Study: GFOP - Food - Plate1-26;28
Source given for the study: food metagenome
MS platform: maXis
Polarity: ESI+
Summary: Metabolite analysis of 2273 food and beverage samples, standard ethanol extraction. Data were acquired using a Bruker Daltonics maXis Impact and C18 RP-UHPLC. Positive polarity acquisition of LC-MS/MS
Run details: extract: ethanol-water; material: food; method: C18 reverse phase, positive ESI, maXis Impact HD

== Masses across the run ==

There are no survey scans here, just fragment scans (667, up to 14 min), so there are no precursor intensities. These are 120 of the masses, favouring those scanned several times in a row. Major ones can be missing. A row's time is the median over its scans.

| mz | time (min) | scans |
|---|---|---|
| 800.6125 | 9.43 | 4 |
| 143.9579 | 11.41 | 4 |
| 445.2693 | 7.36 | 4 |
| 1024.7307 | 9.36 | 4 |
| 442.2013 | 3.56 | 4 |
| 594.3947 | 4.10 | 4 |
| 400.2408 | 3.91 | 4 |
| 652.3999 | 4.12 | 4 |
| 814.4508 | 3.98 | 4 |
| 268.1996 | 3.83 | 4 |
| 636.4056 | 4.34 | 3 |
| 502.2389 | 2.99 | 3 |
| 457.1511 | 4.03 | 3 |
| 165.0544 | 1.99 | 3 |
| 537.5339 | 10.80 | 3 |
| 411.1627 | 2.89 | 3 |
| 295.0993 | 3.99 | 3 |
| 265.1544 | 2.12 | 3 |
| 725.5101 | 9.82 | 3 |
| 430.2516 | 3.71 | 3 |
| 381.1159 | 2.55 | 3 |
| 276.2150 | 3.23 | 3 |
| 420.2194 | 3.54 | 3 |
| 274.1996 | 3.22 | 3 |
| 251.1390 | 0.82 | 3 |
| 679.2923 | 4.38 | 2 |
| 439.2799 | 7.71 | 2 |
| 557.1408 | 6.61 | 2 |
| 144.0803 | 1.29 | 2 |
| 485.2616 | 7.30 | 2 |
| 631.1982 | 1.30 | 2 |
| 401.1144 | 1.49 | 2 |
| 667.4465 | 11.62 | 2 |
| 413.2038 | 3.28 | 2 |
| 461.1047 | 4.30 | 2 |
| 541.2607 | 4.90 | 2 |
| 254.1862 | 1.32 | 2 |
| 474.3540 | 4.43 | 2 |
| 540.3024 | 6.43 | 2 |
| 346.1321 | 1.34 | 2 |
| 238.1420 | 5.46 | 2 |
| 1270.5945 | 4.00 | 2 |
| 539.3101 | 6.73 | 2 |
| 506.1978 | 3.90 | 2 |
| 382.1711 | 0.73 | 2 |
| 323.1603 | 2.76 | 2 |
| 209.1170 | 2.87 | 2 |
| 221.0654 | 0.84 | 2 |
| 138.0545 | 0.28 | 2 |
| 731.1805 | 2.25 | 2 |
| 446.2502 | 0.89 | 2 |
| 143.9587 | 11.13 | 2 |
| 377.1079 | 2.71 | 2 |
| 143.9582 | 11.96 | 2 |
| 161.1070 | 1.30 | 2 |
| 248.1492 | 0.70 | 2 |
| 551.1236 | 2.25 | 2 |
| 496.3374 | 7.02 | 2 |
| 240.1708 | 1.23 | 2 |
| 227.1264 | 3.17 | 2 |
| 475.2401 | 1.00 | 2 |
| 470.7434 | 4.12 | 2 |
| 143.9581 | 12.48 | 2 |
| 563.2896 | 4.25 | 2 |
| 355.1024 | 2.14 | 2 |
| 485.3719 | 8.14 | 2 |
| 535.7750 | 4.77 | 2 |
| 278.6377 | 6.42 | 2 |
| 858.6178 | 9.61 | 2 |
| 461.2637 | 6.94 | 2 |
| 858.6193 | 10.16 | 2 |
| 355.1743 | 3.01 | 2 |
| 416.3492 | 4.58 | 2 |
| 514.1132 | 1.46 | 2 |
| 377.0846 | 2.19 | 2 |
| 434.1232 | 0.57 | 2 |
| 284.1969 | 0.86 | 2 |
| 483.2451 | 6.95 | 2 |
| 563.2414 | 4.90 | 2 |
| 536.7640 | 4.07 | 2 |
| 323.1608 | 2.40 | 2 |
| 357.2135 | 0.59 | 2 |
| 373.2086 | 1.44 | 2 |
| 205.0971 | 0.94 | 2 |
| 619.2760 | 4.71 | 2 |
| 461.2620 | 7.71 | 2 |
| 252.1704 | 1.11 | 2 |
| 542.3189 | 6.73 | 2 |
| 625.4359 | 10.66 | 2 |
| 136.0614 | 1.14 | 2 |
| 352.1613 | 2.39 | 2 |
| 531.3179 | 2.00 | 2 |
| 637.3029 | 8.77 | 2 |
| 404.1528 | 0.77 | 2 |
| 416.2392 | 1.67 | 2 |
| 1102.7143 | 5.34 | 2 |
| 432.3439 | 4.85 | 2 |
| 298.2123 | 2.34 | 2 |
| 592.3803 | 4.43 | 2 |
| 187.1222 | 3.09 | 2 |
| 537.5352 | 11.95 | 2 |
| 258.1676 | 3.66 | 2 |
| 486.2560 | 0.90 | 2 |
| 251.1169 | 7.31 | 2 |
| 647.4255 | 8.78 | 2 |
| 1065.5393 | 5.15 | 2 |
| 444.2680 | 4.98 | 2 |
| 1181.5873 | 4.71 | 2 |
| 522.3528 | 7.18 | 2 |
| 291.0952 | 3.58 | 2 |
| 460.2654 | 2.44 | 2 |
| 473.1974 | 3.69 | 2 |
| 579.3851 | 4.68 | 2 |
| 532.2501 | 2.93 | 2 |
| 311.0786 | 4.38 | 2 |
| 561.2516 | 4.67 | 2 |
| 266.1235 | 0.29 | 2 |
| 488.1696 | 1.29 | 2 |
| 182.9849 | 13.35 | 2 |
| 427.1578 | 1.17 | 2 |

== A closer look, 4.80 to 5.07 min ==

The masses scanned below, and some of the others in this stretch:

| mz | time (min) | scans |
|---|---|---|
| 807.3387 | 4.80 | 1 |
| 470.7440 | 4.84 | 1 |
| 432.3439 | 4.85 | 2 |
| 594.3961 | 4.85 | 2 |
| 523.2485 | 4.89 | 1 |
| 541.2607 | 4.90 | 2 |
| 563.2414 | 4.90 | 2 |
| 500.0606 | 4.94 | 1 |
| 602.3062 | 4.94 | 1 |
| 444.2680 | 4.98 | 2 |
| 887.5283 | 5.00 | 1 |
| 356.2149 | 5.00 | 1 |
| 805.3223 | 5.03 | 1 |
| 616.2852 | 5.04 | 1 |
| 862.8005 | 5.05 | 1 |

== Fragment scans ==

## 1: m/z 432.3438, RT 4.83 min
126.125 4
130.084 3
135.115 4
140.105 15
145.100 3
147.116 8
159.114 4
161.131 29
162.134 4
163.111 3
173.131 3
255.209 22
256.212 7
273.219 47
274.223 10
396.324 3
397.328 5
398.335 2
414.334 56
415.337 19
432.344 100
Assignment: Likely formula C27H45NO3 ([M+H]+, ion C27H46NO3+). Likely class: Steroids and steroid derivatives.
Peak assignments:
126.125: C8H16N+
130.084: C6H12NO2+
135.115: C10H15+
140.105: C8H14NO+
145.100: C11H13+
147.116: C11H15+
161.131: C12H17+
163.111: C11H15O+
173.131: C13H17+
255.209: C19H27+
273.219: C19H29O+
396.324: C27H42NO+ (2 H2O lost)
414.334: C27H44NO2+ (H2O lost)
432.344: C27H46NO3+ precursor
Candidates for C27H45NO3 [M+H]+, with the chance of each:
CC1CNC2(OC3CC4C5CCC6CC(O)CCC6(C)C5CCC4(C)C3C2C)C(O)C1 (0.09)
CC1CNC2C(C)C3C(CC4C5CCC6CC(O)CCC6(C)C5CCC43C)OC2(O)C1 (0.04)
CC1CNC2(CC1O)OC1CC3C4CCC5CC(O)CCC5(C)C4CCC3(C)C1C2C (0.04)
something else (0.83)

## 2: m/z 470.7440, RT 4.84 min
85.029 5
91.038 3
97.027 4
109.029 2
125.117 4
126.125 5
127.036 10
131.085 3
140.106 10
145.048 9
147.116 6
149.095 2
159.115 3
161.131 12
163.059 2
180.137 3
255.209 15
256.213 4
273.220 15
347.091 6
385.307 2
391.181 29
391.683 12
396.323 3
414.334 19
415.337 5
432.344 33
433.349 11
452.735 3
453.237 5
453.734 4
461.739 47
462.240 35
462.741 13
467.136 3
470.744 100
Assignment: By mass alone: 91.038 C3H7O3+, 85.029 C4H5O2+.

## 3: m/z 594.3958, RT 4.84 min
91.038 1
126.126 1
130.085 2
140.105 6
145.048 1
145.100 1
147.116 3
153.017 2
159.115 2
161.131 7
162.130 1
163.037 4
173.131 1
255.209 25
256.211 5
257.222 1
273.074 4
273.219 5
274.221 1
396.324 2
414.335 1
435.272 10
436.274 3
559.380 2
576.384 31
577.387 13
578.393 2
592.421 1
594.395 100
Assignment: Likely formula C33H55NO8 ([M+H]+, ion C33H56NO8+). Likely class: Steroids and steroid derivatives.
Peak assignments:
91.038: C3H7O3+
126.126: C8H16N+
130.085: C6H12NO2+
140.105: C8H14NO+
145.048: C6H9O4+
145.100: C11H13+
147.116: C11H15+
153.017: C7H5O4+
159.115: C12H15+
161.131: C12H17+
163.037: C9H7O3+
255.209: C19H27+
273.074: C15H13O5+
273.219: C19H29O+
396.324: C27H42NO+
414.335: C27H44NO2+
435.272: C25H39O6+
576.384: C33H54NO7+ (H2O lost)
594.395: C33H56NO8+ precursor
Candidates for C33H55NO8 [M+H]+, with the chance of each:
CC1CNC2(OC3CC4C5CCC6CC(OC7OC(CO)C(O)C(O)C7O)CCC6(C)C5CCC4(C)C3C2C)C(O)C1 (in silico) (0.18)
something else (0.82)

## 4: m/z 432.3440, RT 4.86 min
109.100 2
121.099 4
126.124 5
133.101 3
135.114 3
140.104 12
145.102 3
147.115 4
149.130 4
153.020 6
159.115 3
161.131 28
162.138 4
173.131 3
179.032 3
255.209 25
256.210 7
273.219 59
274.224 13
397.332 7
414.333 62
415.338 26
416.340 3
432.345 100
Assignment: Likely formula C27H45NO3 ([M+H]+, ion C27H46NO3+). Likely class: Steroids and steroid derivatives.
Peak assignments:
133.101: C10H13+
135.114: C10H15+
147.115: C11H15+
159.115: C12H15+
161.131: C12H17+
173.131: C13H17+
255.209: C19H27+
273.219: C19H29O+
414.333: C27H44NO2+ (H2O lost)
432.345: C27H46NO3+ precursor
Candidates for C27H45NO3 [M+H]+, with the chance of each:
CC1CNC2(OC3CC4C5CCC6CC(O)CCC6(C)C5CCC4(C)C3C2C)C(O)C1 (0.09)
CC1CNC2C(C)C3C(CC4C5CCC6CC(O)CCC6(C)C5CCC43C)OC2(O)C1 (0.04)
CC1CNC2(CC1O)OC1CC3C4CCC5CC(O)CCC5(C)C4CCC3(C)C1C2C (0.04)
something else (0.83)

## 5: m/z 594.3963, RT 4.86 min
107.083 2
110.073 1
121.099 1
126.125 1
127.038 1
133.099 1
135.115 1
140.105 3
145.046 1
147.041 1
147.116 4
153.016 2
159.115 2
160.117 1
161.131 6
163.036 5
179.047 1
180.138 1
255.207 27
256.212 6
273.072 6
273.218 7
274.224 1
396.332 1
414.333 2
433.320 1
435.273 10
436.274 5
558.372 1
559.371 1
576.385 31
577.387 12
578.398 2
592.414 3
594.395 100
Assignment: Likely formula C33H55NO8 ([M+H]+, ion C33H56NO8+). Likely class: Steroids and steroid derivatives.
Peak assignments:
107.083: C8H11+
121.099: C9H13+
126.125: C8H16N+
127.038: C6H7O3+
133.099: C10H13+
135.115: C10H15+
140.105: C8H14NO+
147.116: C11H15+
153.016: C7H5O4+
159.115: C12H15+
161.131: C12H17+
163.036: C9H7O3+
179.047: C13H7O+
180.138: C11H18NO+
255.207: C19H27+
273.072: C15H13O5+
273.218: C19H29O+
414.333: C27H44NO2+
435.273: C25H39O6+
558.372: C33H52NO6+ (2 H2O lost)
576.385: C33H54NO7+ (H2O lost)
594.395: C33H56NO8+ precursor
Candidates for C33H55NO8 [M+H]+, with the chance of each:
CC1CNC2(OC3CC4C5CCC6CC(OC7OC(CO)C(O)C(O)C7O)CCC6(C)C5CCC4(C)C3C2C)C(O)C1 (in silico) (0.18)
something else (0.82)

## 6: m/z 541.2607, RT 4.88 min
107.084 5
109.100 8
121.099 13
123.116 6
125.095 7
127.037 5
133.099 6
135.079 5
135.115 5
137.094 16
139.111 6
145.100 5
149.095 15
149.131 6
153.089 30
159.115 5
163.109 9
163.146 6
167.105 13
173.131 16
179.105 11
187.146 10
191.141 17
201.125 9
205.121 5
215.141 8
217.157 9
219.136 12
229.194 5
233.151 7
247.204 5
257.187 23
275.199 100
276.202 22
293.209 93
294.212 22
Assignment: Ion formula C27H41O11+; adduct and structure open.
Peak assignments:
107.084: C8H11+
109.100: C8H13+
121.099: C9H13+
123.116: C9H15+
125.095: C8H13O+
127.037: C6H7O3+
133.099: C10H13+
135.079: C9H11O+
135.115: C10H15+
137.094: C9H13O+
139.111: C9H15O+
145.100: C11H13+
149.095: C10H13O+
149.131: C11H17+
153.089: C9H13O2+
159.115: C12H15+
163.109: C11H15O+
163.146: C12H19+
167.105: C10H15O2+
173.131: C13H17+
179.105: C11H15O2+
187.146: C14H19+
191.141: C13H19O+
201.125: C14H17O+
205.121: C13H17O2+
215.141: C15H19O+
217.157: C15H21O+
219.136: C14H19O2+
229.194: C17H25+
233.151: C15H21O2+
247.204: C17H27O+
257.187: C18H25O+
275.199: C18H27O2+
293.209: C18H29O3+

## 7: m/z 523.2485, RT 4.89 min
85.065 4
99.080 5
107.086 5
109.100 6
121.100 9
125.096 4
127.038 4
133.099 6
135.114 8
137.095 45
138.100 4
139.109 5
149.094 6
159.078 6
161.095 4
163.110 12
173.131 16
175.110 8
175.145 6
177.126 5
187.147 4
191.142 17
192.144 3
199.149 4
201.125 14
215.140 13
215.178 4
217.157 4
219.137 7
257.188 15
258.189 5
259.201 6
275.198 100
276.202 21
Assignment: Tentative composition C27H39O10+.
Peak assignments:
85.065: C5H9O+
99.080: C6H11O+
107.086: C8H11+
109.100: C8H13+
121.100: C9H13+
133.099: C10H13+
137.095: C9H13O+
139.109: C9H15O+
149.094: C10H13O+
161.095: C11H13O+
163.110: C11H15O+
173.131: C13H17+
175.110: C12H15O+
177.126: C12H17O+
187.147: C14H19+
191.142: C13H19O+
201.125: C14H17O+
215.140: C15H19O+
217.157: C15H21O+
219.137: C14H19O2+
257.188: C18H25O+
259.201: C18H27O+
275.198: C18H27O2+
Candidates for C27H38O10 [M+H]+, with the chance of each:
CC(C=CC1=C(C)C(=O)CCC1(C)C)=CC=CC(C)OC1OC(COC(=O)CC(=O)O)C(O)C(O)C1O (in silico) (0.12)
something else (0.88)

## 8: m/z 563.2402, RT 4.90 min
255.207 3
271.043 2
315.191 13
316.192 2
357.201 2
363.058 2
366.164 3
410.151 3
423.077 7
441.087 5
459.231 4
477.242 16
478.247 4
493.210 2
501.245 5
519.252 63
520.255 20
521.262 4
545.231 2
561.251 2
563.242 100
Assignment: Likely formula C27H40O11 ([M+Na]+, ion C27H40NaO11+).
Peak assignments:
477.242: C24H38NaO8+ (C3H2O3 lost)
501.245: C26H38NaO8+ (CH2O3 lost)
519.252: C26H40NaO9+ (CO2 lost)
563.242: C27H40NaO11+ precursor

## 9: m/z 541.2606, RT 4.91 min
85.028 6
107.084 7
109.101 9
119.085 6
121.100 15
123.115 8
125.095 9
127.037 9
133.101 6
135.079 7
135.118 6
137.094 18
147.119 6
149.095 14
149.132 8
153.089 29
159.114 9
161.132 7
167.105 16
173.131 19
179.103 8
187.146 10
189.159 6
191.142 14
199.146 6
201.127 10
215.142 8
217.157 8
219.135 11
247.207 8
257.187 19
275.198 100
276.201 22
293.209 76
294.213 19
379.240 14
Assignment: Elutes with scan 8, and the two masses fit one molecule, C27H40O11, as [M+Na]+ there and [M+H]+ here. The ion is then C27H41O11+.
Peak assignments:
85.028: C4H5O2+
107.084: C8H11+
109.101: C8H13+
119.085: C9H11+
121.100: C9H13+
123.115: C9H15+
125.095: C8H13O+
127.037: C6H7O3+
133.101: C10H13+
135.079: C9H11O+
135.118: C10H15+
137.094: C9H13O+
149.095: C10H13O+
149.132: C11H17+
153.089: C9H13O2+
159.114: C12H15+
161.132: C12H17+
167.105: C10H15O2+
173.131: C13H17+
187.146: C14H19+
191.142: C13H19O+
199.146: C15H19+
201.127: C14H17O+
215.142: C15H19O+
217.157: C15H21O+
219.135: C14H19O2+
247.207: C17H27O+
257.187: C18H25O+
275.198: C18H27O2+
293.209: C18H29O3+

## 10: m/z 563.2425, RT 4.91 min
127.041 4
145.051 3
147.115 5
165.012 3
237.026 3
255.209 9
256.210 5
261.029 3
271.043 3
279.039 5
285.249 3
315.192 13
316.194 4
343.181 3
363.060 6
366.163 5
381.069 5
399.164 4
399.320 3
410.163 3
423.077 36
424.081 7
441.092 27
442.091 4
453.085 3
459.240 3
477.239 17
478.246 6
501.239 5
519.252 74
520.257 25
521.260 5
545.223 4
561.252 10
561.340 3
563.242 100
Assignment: Likely formula C27H40O11 ([M+Na]+, ion C27H40NaO11+). This scan alone may not settle the call.
Peak assignments:
459.240: C26H35O7+
477.239: C24H38NaO8+ (C3H2O3 lost)
501.239: C26H38NaO8+ (CH2O3 lost)
519.252: C26H40NaO9+ (CO2 lost)
563.242: C27H40NaO11+ precursor

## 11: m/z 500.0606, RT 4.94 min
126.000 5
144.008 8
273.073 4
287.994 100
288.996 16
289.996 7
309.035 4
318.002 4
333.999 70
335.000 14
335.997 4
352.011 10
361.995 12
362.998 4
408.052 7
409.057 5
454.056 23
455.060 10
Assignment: Tentative composition C23H18NO10S+.
Peak assignments:
126.000: C5H4NOS+
289.996: C9H8NO8S+
408.052: C21H14NO6S+ (C2H4O4 lost)
454.056: C22H16NO8S+ (CH2O2 lost)

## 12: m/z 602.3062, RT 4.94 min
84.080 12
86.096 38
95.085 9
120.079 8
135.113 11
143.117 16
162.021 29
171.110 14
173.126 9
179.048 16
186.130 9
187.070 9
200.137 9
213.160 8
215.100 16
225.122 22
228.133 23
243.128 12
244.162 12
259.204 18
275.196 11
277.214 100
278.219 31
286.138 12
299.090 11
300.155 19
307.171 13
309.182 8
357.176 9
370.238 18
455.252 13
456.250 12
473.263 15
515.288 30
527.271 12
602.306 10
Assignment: Tentative composition C28H48N3O9S+. This scan alone may not settle the call.
Peak assignments:
84.080: C5H10N+
86.096: C5H12N+
95.085: C7H11+
120.079: C8H10N+
135.113: C5H15N2O2+
143.117: C7H15N2O+
162.021: C5H8NO3S+
171.110: C8H15N2O2+
173.126: C8H17N2O2+
186.130: C10H20NS+
187.070: C7H11N2O4+
200.137: C9H18N3O2+
213.160: C11H21N2O2+
215.100: C9H15N2O4+
225.122: C11H17N2O3+
228.133: C10H18N3O3+
244.162: C11H22N3O3+
259.204: C18H27O+
456.250: C22H38N3O5S+
527.271: C26H43N2O7S+ (C2H5NO2 lost)
602.306: C28H48N3O9S+ precursor

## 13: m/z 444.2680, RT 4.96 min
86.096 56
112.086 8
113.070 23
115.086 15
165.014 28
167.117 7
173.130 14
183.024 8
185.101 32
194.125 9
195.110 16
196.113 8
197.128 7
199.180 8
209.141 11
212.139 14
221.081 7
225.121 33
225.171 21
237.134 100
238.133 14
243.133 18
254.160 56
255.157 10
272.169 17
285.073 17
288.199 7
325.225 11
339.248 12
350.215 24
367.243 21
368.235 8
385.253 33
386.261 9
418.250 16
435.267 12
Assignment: Ranked ion formulas (unconfirmed): C21H38N3O7+ 0.09. By mass alone: 115.086 C5H11N2O+, 86.096 C5H12N+. Commonly read as 86.096 (leucine or isoleucine immonium), though other structures fit.

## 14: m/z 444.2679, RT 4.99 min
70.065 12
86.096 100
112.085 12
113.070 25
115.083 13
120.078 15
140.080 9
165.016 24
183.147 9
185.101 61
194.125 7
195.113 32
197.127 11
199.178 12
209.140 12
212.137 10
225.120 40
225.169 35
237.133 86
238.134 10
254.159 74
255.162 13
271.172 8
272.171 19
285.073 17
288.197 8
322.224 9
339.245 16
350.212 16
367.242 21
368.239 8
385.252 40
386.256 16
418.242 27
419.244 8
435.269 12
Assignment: By mass alone: 86.096 C5H12N+, 70.065 C4H8N+. Commonly read as 86.096 (leucine or isoleucine immonium), though other structures fit.

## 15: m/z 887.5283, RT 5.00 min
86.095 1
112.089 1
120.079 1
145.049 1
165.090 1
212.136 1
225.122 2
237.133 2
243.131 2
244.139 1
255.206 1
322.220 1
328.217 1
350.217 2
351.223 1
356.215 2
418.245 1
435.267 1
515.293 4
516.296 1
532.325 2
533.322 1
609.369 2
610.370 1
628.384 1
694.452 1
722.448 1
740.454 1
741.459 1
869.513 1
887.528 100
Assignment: Losses from the precursor: H2O to 869.513. By mass alone: 86.095 C5H12N+. Commonly read as 86.095 (leucine or isoleucine immonium), though other structures fit.

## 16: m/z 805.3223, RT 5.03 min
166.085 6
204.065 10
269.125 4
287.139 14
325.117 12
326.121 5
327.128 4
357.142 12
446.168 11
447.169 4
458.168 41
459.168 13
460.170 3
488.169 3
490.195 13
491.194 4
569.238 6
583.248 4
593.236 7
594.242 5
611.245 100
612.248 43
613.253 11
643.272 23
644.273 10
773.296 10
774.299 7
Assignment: C41H48N4O13, [M+H]+: Ep-PxB-5 or an isomer (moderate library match). OC1C(O)C(CO)OC(OCCc2c(Cc3[nH]c4c(c3C)C(=O)C(C(=O)OC)C4c3[nH]c(C=C4NC(=O)C(C=C)=C4C)c(C)c3CCC(=O)O)[nH]c(C=O)c2C)C1O.
Peak assignments:
166.085: C9H12NO2+
204.065: C11H10NO3+
325.117: C18H17N2O4+
773.296: C40H45N4O12+ (CH4O lost)

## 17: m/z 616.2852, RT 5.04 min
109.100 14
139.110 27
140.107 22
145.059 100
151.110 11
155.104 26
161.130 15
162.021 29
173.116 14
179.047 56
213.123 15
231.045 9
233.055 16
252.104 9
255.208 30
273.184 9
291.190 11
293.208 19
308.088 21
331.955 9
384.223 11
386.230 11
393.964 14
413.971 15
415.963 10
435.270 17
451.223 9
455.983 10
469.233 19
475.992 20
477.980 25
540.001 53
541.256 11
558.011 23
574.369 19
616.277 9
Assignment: Losses from the precursor: C2H5NO2 to 541.256. By mass alone: 145.059 C5H9N2O3+.

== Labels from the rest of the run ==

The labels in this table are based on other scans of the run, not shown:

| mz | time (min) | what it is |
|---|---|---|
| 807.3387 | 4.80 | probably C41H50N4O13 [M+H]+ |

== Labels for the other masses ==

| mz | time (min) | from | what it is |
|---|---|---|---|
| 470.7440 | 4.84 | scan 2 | unknown |
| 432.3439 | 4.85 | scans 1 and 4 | probably C27H45NO3 [M+H]+ |
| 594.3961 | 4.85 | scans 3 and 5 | probably C33H55NO8 [M+H]+ |
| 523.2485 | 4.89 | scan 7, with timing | probably [M+H-H2O]+ of the molecule that gives 541.2607 (C27H40O11) |
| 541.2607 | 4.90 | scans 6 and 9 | probably C27H40O11 [M+H]+ |
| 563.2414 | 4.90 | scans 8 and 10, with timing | probably [M+Na]+ of the molecule that gives 541.2607 (C27H40O11) |
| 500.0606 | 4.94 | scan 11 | tentatively C23H18NO10S+ |
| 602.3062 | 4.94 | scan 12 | tentatively C28H48N3O9S+ |
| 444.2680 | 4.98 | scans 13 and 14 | unknown |
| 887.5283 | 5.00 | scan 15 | unknown |
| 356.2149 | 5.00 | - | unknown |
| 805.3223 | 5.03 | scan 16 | tentatively Ep-PxB-5 or an isomer, C41H48N4O13 [M+H]+ |
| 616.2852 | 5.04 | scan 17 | unknown |
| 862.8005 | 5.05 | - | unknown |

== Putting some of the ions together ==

- At 4.90 min, 3 masses probably come from one molecule, C27H40O11: 541.2607 [M+H]+, 563.2414 [M+Na]+ and 523.2485 [M+H-H2O]+.